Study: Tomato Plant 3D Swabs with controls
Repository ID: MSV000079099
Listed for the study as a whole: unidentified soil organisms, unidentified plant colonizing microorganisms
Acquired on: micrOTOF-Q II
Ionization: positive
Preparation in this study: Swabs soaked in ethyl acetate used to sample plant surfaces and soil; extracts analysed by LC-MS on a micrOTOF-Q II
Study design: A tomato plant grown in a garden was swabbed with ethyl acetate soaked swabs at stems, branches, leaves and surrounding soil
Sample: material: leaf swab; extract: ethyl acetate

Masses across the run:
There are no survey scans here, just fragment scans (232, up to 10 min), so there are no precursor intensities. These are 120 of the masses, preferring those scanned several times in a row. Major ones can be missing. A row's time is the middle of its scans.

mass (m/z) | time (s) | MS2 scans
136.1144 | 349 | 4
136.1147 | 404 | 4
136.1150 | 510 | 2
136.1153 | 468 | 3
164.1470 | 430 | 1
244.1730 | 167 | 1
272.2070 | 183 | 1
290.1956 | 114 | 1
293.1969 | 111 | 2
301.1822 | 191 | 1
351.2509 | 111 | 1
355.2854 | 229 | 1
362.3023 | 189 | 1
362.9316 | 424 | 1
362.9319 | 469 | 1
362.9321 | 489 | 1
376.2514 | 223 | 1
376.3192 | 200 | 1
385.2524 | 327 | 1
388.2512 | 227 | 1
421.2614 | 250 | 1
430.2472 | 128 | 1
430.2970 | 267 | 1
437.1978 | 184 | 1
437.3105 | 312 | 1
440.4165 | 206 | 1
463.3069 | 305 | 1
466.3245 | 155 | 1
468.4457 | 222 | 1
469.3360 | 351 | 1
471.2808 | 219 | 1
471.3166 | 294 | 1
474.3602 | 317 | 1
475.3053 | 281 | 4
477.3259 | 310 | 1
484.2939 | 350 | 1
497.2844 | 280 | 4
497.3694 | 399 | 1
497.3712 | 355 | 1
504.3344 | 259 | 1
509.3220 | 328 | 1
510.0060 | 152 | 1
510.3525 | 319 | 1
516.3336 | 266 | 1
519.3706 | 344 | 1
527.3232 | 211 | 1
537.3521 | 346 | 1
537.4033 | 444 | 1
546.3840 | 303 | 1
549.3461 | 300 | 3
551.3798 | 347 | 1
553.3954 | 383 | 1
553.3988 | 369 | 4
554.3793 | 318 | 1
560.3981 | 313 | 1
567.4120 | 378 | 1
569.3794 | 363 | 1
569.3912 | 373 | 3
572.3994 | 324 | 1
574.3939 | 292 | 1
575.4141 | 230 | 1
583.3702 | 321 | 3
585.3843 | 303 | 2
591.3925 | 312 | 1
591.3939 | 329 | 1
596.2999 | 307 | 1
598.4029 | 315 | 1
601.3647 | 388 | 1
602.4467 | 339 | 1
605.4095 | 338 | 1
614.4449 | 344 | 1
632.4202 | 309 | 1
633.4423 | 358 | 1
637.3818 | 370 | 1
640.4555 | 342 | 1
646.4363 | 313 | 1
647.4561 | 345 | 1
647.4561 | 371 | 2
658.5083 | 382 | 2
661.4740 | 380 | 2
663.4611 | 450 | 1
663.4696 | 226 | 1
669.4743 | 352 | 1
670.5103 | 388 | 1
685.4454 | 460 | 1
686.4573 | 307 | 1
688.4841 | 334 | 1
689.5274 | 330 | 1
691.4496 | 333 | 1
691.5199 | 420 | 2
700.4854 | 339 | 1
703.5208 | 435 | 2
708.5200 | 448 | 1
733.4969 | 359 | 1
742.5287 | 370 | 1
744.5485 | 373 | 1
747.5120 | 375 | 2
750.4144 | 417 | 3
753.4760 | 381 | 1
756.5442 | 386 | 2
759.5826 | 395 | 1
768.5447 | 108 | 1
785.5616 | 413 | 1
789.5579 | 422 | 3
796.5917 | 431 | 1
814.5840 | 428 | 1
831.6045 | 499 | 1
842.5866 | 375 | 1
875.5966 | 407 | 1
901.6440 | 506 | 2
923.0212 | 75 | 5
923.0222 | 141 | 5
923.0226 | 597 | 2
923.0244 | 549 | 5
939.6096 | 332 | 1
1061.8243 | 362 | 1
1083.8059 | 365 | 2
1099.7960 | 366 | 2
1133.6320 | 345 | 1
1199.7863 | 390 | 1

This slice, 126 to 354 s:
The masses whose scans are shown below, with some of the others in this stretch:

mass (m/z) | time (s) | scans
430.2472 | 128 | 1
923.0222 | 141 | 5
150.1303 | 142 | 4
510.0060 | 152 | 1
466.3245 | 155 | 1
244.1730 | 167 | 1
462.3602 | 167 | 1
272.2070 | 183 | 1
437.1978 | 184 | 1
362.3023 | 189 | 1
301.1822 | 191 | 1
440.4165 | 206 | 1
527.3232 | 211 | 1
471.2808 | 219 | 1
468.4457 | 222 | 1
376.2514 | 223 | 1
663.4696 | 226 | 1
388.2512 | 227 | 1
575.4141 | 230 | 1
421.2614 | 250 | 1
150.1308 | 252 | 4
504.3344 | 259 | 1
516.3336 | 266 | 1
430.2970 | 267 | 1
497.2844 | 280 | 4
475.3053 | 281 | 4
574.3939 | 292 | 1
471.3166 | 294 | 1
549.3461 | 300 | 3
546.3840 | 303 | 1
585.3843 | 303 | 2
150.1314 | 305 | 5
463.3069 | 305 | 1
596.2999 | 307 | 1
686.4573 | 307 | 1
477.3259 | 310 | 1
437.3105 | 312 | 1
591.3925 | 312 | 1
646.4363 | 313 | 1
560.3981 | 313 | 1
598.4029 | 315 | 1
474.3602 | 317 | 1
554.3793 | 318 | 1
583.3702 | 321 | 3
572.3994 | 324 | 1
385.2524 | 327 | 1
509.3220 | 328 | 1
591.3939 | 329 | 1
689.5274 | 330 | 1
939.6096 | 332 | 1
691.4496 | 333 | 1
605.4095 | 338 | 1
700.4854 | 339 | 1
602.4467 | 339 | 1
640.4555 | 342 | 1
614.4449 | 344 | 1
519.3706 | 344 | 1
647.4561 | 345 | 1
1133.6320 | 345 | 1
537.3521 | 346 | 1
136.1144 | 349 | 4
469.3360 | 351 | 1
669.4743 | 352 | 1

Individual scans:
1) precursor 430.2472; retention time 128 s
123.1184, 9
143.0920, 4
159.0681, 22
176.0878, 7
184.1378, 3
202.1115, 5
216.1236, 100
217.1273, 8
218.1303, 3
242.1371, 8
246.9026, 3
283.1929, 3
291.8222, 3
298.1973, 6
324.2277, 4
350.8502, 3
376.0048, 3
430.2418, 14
[M+H]+ of C21H35NO8, probably COC(=O)CCC(=O)OCCN1C(C)(C)CC(OC(=O)CCC(=O)OC)CC1(C)C. (p = 0.75).
Peak assignments:
  123.1184 = C9H15+
  216.1236 = C10H18NO4+
  242.1371 = C12H20NO4+
  430.2418 = precursor
Structure candidates for C21H35NO8 [M+H]+, most likely first:
  COC(=O)CCC(=O)OCCN1C(C)(C)CC(OC(=O)CCC(=O)OC)CC1(C)C (0.75)
  not listed (0.25)

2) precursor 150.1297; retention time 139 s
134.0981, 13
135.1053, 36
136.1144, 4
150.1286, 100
Best ion formula, uncertain: C10H16N+. A better scan would help confirm this. (p = 0.69).
Peak assignments:
  134.0981 = C9H12N+ loss of CH4
  136.1144 = C9H14N+ loss of CH2
  150.1286 = precursor

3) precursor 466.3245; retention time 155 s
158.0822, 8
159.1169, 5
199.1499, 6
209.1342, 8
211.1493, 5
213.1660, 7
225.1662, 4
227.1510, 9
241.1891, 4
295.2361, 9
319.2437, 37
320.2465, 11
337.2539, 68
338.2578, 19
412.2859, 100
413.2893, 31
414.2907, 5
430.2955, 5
[M+H]+ of C26H43NO6; best candidate, uncertain: glycocholic acid, CC(CCC(=O)NCC(=O)O)C1CCC2C3C(O)CC4CC(O)CCC4(C)C3CC(O)C12C. (p = 0.57).
Peak assignments:
  158.0822 = C7H12NO3+
  159.1169 = C12H15+
  199.1499 = C15H19+
  209.1342 = C16H17+
  211.1493 = C16H19+
  213.1660 = C16H21+
  319.2437 = C24H31+
  337.2539 = C24H33O+
  412.2859 = C26H38NO3+ loss of 3 H2O
  430.2955 = C26H40NO4+ loss of 2 H2O
Structure candidates for C26H43NO6 [M+H]+, most likely first:
  glycocholic acid, CC(CCC(=O)NCC(=O)O)C1CCC2C3C(O)CC4CC(O)CCC4(C)C3CC(O)C12C (0.57)
  CC(CCC(=O)NCC(=O)O)C1CCC2C3(O)CCC4CC(O)CCC4(C)C3CC(O)C12C (0.06)
  not listed (0.37)

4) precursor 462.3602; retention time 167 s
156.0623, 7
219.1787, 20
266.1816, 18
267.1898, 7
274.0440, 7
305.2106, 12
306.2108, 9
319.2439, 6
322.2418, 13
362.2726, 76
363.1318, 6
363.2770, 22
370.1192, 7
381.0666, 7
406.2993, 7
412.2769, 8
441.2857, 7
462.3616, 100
Ion C28H48NO4+, likely [M+H]+ of C28H47NO4; structure open. A better scan would help confirm this. (p = 0.91).
Peak assignments:
  305.2106 = C19H29O3+
  306.2108 = C18H28NO3+
  322.2418 = C19H32NO3+
  362.2726 = C22H36NO3+
  406.2993 = C24H40NO4+ loss of C4H8
  462.3616 = precursor
Structure candidates for C28H47NO4 [M+H]+, most likely first:
  CC(C)(C)c1cc(CCC(=O)OCCN2C(C)(C)CC(O)CC2(C)C)cc(C(C)(C)C)c1O (in silico) (0.16)
  CC(C)(C)c1cc(CCC(=O)OC2CC(C)(C)N(CCO)C(C)(C)C2)cc(C(C)(C)C)c1O (0.06)
  CCCCc1cc(CCC(=O)OCCN2C(C)(C)CC(O)CC2(C)C)cc(CCCC)c1O (0.05)
  not listed (0.73)

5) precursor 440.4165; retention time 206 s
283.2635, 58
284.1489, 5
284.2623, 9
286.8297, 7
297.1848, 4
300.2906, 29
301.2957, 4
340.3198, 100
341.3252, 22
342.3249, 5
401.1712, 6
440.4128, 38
Ion C27H54NO3+, likely [M+H]+ of C27H53NO3; structure open. (p = 0.88).
Peak assignments:
  283.2635 = C18H35O2+
  284.2623 = C17H34NO2+
  300.2906 = C18H38NO2+
  340.3198 = C21H42NO2+
  440.4128 = precursor
Structure candidates for C27H53NO3 [M+H]+, most likely first:
  CCCCCCCCCCCCCCCC(=O)OCCN1C(C)(C)CC(O)CC1(C)C (in silico) (0.22)
  not listed (0.78)

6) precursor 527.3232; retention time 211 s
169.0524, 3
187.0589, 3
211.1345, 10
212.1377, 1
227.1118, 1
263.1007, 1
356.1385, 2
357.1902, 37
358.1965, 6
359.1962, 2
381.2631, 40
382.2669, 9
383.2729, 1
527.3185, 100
Likely Rha-C10-C10, CCCCCCCC(CC(=O)O)OC(=O)CC(CCCCCCC)OC1OC(C)C(O)C(O)C1O or a close isomer (C26H48O9, [M+Na]+). (p = 0.81). Class: Fatty Acyls.
Peak assignments:
  211.1345 = C12H19O3+
  381.2631 = C20H38NaO5+
  527.3185 = precursor

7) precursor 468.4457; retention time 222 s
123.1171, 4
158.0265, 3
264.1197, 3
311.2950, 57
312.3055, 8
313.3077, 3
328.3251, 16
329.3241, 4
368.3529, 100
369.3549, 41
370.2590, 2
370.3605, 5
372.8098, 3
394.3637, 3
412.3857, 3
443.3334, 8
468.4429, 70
[M+H]+ of C29H57NO3; a weak lead is CCCCCCCCCCCCCCCCCC(=O)OCCN1C(C)(C)CC(O)CC1(C)C or something close to it. (p = 0.61).
Peak assignments:
  311.2950 = C20H39O2+
  328.3251 = C20H42NO2+
  368.3529 = C23H46NO2+
  468.4429 = precursor

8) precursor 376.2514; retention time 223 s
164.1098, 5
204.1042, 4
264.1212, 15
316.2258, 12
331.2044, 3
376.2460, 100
Best ion formula, uncertain: C20H35NNaO4+. A better scan would help confirm this. (p = 0.75).
Peak assignments:
  204.1042 = C12H14NO2+
  264.1212 = C12H19NNaO4+
  316.2258 = C18H31NNaO2+ loss of C2H4O2
  376.2460 = precursor

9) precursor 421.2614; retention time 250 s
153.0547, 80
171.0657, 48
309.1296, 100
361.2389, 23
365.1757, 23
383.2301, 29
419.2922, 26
Best ion formula, uncertain: C22H38NaO6+. A better scan would help confirm this. (p = 0.65).
Peak assignments:
  171.0657 = C8H11O4+
  309.1296 = C14H22NaO6+

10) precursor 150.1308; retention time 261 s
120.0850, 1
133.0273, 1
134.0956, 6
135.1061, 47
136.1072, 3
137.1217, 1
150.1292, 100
Best ion formula, uncertain: C10H16N+. (p = 0.90).
Peak assignments:
  134.0956 = C9H12N+ loss of CH4
  150.1292 = precursor

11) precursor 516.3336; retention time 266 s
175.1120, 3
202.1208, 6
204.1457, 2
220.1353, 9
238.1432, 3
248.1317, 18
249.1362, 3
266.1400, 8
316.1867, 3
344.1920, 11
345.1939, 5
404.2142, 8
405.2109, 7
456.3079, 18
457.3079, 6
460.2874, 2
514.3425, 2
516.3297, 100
Ion C28H47NNaO6+, likely [M+Na]+ of C28H47NO6; structure open. A better scan would help confirm this. (p = 0.82).
Peak assignments:
  202.1208 = C11H17NNaO+
  220.1353 = C13H18NO2+
  248.1317 = C14H18NO3+
  456.3079 = C26H43NNaO4+ loss of C2H4O2
  516.3297 = precursor

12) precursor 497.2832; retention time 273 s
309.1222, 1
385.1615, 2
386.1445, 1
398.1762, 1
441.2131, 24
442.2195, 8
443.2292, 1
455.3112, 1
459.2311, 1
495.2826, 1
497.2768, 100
Composition C28H43NaO4P+; not identified further. This ion alone may not settle the call.

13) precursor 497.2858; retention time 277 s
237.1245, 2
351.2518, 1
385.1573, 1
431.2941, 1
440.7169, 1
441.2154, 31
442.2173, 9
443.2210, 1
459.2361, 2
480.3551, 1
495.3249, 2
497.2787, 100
Ion C28H43NaO4P+, likely [M+Na]+ of C28H43O4P; structure open. (p = 0.83). Class: Organic phosphoric acids and derivatives. This ion alone may not settle the call.
Peak assignments:
  441.2154 = C24H35NaO4P+ loss of C4H8
  497.2787 = precursor

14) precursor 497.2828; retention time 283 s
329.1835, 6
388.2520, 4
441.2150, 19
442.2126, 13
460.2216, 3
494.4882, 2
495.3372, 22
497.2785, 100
Composition C28H43NaO4P+; not identified further. This ion alone may not settle the call.

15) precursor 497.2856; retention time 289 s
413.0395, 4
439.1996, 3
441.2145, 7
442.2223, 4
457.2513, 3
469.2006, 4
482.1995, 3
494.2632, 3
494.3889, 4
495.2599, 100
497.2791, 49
Best ion formula, uncertain: C28H43NaO4P+. This ion alone may not settle the call.

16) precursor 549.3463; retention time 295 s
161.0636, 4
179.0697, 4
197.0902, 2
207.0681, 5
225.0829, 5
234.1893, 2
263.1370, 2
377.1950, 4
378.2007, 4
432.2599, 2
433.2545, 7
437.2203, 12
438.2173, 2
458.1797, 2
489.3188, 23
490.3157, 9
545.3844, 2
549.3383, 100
Ion C29H50NaO8+, likely [M+Na]+ of C29H50O8; structure open. (p = 0.89).
Peak assignments:
  207.0681 = C11H11O4+
  377.1950 = C19H30NaO6+
  433.2545 = C23H38NaO6+
  437.2203 = C21H34NaO8+
  489.3188 = C27H46NaO6+ loss of C2H4O2
  549.3383 = precursor

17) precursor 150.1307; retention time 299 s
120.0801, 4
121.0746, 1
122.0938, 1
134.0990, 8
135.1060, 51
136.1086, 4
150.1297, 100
Best ion formula, uncertain: C10H16N+. (p = 0.90).
Peak assignments:
  120.0801 = C8H10N+ loss of C2H6
  134.0990 = C9H12N+ loss of CH4
  150.1297 = precursor

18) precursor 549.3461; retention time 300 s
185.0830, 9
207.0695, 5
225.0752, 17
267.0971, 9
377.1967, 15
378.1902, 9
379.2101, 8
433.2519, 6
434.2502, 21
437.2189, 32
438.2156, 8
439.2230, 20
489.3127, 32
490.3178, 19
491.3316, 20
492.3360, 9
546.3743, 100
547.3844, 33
Best ion formula, uncertain: C29H50NaO8+. A better scan would help confirm this.

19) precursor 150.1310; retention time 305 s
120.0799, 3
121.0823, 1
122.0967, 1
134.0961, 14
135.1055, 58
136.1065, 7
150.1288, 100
Best ion formula, uncertain: C10H16N+. (p = 0.90).
Peak assignments:
  120.0799 = C8H10N+ loss of C2H6
  134.0961 = C9H12N+ loss of CH4
  150.1288 = precursor

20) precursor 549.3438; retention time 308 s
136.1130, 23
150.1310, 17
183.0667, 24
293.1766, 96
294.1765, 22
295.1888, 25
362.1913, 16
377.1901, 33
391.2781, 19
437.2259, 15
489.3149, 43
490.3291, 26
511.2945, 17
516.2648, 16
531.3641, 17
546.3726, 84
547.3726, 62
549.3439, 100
Best ion formula, uncertain: C29H50NaO8+. A better scan would help confirm this.

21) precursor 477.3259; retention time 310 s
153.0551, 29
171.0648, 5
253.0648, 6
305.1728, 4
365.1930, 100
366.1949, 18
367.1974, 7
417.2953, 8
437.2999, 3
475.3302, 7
Ion C26H46NaO6+, likely [M+Na]+ of C26H46O6; structure open. (p = 0.90).
Peak assignments:
  153.0551 = C8H9O3+
  365.1930 = C18H30NaO6+
  417.2953 = C24H42NaO4+ loss of C2H4O2

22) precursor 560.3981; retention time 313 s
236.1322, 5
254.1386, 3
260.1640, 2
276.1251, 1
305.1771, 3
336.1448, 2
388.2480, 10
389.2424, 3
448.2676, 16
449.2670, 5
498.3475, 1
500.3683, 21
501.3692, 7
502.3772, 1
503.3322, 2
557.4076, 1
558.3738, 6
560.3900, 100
Ion C31H55NNaO6+, likely [M+Na]+ of C31H55NO6; structure open. (p = 0.82).
Peak assignments:
  336.1448 = C15H23NNaO6+
  388.2480 = C21H35NNaO4+
  448.2676 = C23H39NNaO6+
  500.3683 = C29H51NNaO4+ loss of C2H4O2
  503.3322 = C28H48NaO6+ loss of C3H7N
  560.3900 = precursor

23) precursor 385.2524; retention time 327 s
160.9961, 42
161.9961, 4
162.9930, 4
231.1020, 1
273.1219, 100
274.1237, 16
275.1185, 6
Ion C19H37N4S2+, likely [M+H]+ of C19H36N4S2; structure open. (p = 0.71).
Peak assignments:
  273.1219 = C11H21N4S2+
Structure candidates for C19H36N4S2 [M+H]+, most likely first:
  6-(dioctylamino)-1H-1,3,5-triazine-2,4-dithione, CCCCCCCCN(CCCCCCCC)c1nc(=S)[nH]c(=S)[nH]1 (0.10)
  6-[bis(2-ethylhexyl)amino]-1H-1,3,5-triazine-2,4-dithione, CCCCC(CC)CN(CC(CC)CCCC)c1nc(=S)[nH]c(=S)[nH]1 (0.06)
  not listed (0.84)

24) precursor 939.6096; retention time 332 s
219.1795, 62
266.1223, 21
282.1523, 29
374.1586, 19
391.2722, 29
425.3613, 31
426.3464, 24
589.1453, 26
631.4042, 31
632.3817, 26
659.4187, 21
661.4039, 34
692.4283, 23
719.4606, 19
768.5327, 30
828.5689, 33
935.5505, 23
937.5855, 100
Ion C56H84NaO10+, likely [M+Na]+ of C56H84O10; structure open. A better scan would help confirm this. (p = 0.73).
Peak assignments:
  391.2722 = C20H39O7+
Structure candidates for C56H84O10 [M+Na]+, most likely first:
  CC(C)(C)c1cc(CCC(=O)OCC(CO)(COC(=O)CCc2cc(C(C)(C)C)c(O)c(C(C)(C)C)c2)COC(=O)CCc2cc(C(C)(C)C)c(O)c(C(C)(C)C)c2)cc(C(C)(C)C)c1O (0.41)
  not listed (0.59)

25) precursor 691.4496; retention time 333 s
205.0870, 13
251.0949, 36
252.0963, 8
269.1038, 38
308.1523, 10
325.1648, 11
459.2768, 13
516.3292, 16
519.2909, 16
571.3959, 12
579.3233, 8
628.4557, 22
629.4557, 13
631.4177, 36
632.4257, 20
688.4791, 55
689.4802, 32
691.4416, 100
Best ion formula, uncertain: C37H64NaO10+. (p = 0.58).
Peak assignments:
  205.0870 = C12H13O3+
  251.0949 = C13H15O5+
  459.2768 = C25H40NaO6+
  519.2909 = C27H44NaO8+
  579.3233 = C29H48NaO10+
  631.4177 = C35H60NaO8+ loss of C2H4O2
  691.4416 = precursor

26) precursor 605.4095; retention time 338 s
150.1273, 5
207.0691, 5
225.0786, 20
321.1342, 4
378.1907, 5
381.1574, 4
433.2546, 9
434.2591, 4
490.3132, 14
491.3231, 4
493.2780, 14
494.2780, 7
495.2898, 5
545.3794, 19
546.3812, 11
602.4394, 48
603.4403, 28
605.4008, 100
Best ion formula, uncertain: C33H58NaO8+.

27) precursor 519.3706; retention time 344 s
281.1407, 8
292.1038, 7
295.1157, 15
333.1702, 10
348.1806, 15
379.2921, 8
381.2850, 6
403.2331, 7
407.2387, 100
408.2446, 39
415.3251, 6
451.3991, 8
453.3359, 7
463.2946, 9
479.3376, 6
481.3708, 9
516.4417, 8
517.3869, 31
Ion C29H52NaO6+, likely [M+Na]+ of C29H52O6; structure open. (p = 0.78).
Peak assignments:
  281.1407 = C15H21O5+
  295.1157 = C13H20NaO6+
  333.1702 = C17H26NaO5+
  381.2850 = C26H37O2+
  407.2387 = C21H36NaO6+

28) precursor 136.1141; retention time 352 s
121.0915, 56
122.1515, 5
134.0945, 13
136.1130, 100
Composition C9H14N+; not identified further. A better scan would help confirm this.

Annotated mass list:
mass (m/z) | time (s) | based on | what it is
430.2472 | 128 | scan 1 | likely COC(=O)CCC(=O)OCCN1C(C)(C)CC(OC(=O)CCC(=O)OC)CC1(C)C, C21H35NO8 [M+H]+, usually a lab contaminant
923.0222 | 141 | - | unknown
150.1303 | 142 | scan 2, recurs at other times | tentatively C10H16N+ (perhaps background, or a peak's tail)
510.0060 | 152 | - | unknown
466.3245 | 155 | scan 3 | tentatively glycocholic acid, C26H43NO6 [M+H]+
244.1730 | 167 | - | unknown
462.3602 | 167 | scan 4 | probably C28H47NO4 [M+H]+
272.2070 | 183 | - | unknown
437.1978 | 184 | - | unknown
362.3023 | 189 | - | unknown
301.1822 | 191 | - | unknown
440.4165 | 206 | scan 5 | probably C27H53NO3 [M+H]+
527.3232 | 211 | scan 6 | likely Rha-C10-C10 or an isomer, C26H48O9 [M+Na]+
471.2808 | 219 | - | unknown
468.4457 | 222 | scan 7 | tentatively CCCCCCCCCCCCCCCCCC(=O)OCCN1C(C)(C)CC(O)CC1(C)C or an isomer, C29H57NO3 [M+H]+, usually a lab contaminant
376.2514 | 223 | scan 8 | tentatively C20H35NNaO4+
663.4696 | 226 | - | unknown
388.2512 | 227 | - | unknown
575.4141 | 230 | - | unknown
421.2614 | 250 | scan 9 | tentatively C22H38NaO6+
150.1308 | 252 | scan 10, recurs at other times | tentatively C10H16N+ (perhaps background, or a peak's tail)
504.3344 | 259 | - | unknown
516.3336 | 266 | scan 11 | probably C28H47NO6 [M+Na]+
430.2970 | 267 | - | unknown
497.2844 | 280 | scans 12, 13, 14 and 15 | probably C28H43O4P [M+Na]+
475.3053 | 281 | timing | probably [M+H]+ of the molecule that gives 497.2844 (C28H43O4P)
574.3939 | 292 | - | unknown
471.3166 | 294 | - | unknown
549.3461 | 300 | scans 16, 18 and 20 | probably C29H50O8 [M+Na]+
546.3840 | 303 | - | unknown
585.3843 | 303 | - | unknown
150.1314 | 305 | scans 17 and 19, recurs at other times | tentatively C10H16N+ (perhaps background, or a peak's tail)
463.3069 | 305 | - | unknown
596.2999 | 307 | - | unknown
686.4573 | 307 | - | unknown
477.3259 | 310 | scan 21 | probably C26H46O6 [M+Na]+
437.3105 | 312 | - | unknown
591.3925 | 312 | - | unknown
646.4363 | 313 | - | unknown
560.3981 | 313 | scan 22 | probably C31H55NO6 [M+Na]+
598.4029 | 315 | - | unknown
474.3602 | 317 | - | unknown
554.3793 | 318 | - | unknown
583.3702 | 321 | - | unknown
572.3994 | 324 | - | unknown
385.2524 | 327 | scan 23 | probably C19H36N4S2 [M+H]+
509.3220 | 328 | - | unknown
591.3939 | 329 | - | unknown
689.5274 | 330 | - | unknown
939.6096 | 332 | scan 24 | probably C56H84O10 [M+Na]+
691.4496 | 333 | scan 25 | tentatively C37H64NaO10+
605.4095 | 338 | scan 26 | tentatively C33H58NaO8+
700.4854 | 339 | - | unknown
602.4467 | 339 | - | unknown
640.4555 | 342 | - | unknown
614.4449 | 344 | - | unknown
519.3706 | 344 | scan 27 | probably C29H52O6 [M+Na]+
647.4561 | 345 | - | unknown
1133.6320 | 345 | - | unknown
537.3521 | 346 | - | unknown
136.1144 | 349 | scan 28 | probably C9H14N+
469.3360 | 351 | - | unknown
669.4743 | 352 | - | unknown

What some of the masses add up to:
- At 280 s, 2 masses probably come from one molecule, C28H43O4P: 497.2844 [M+Na]+ and 475.3053 [M+H]+.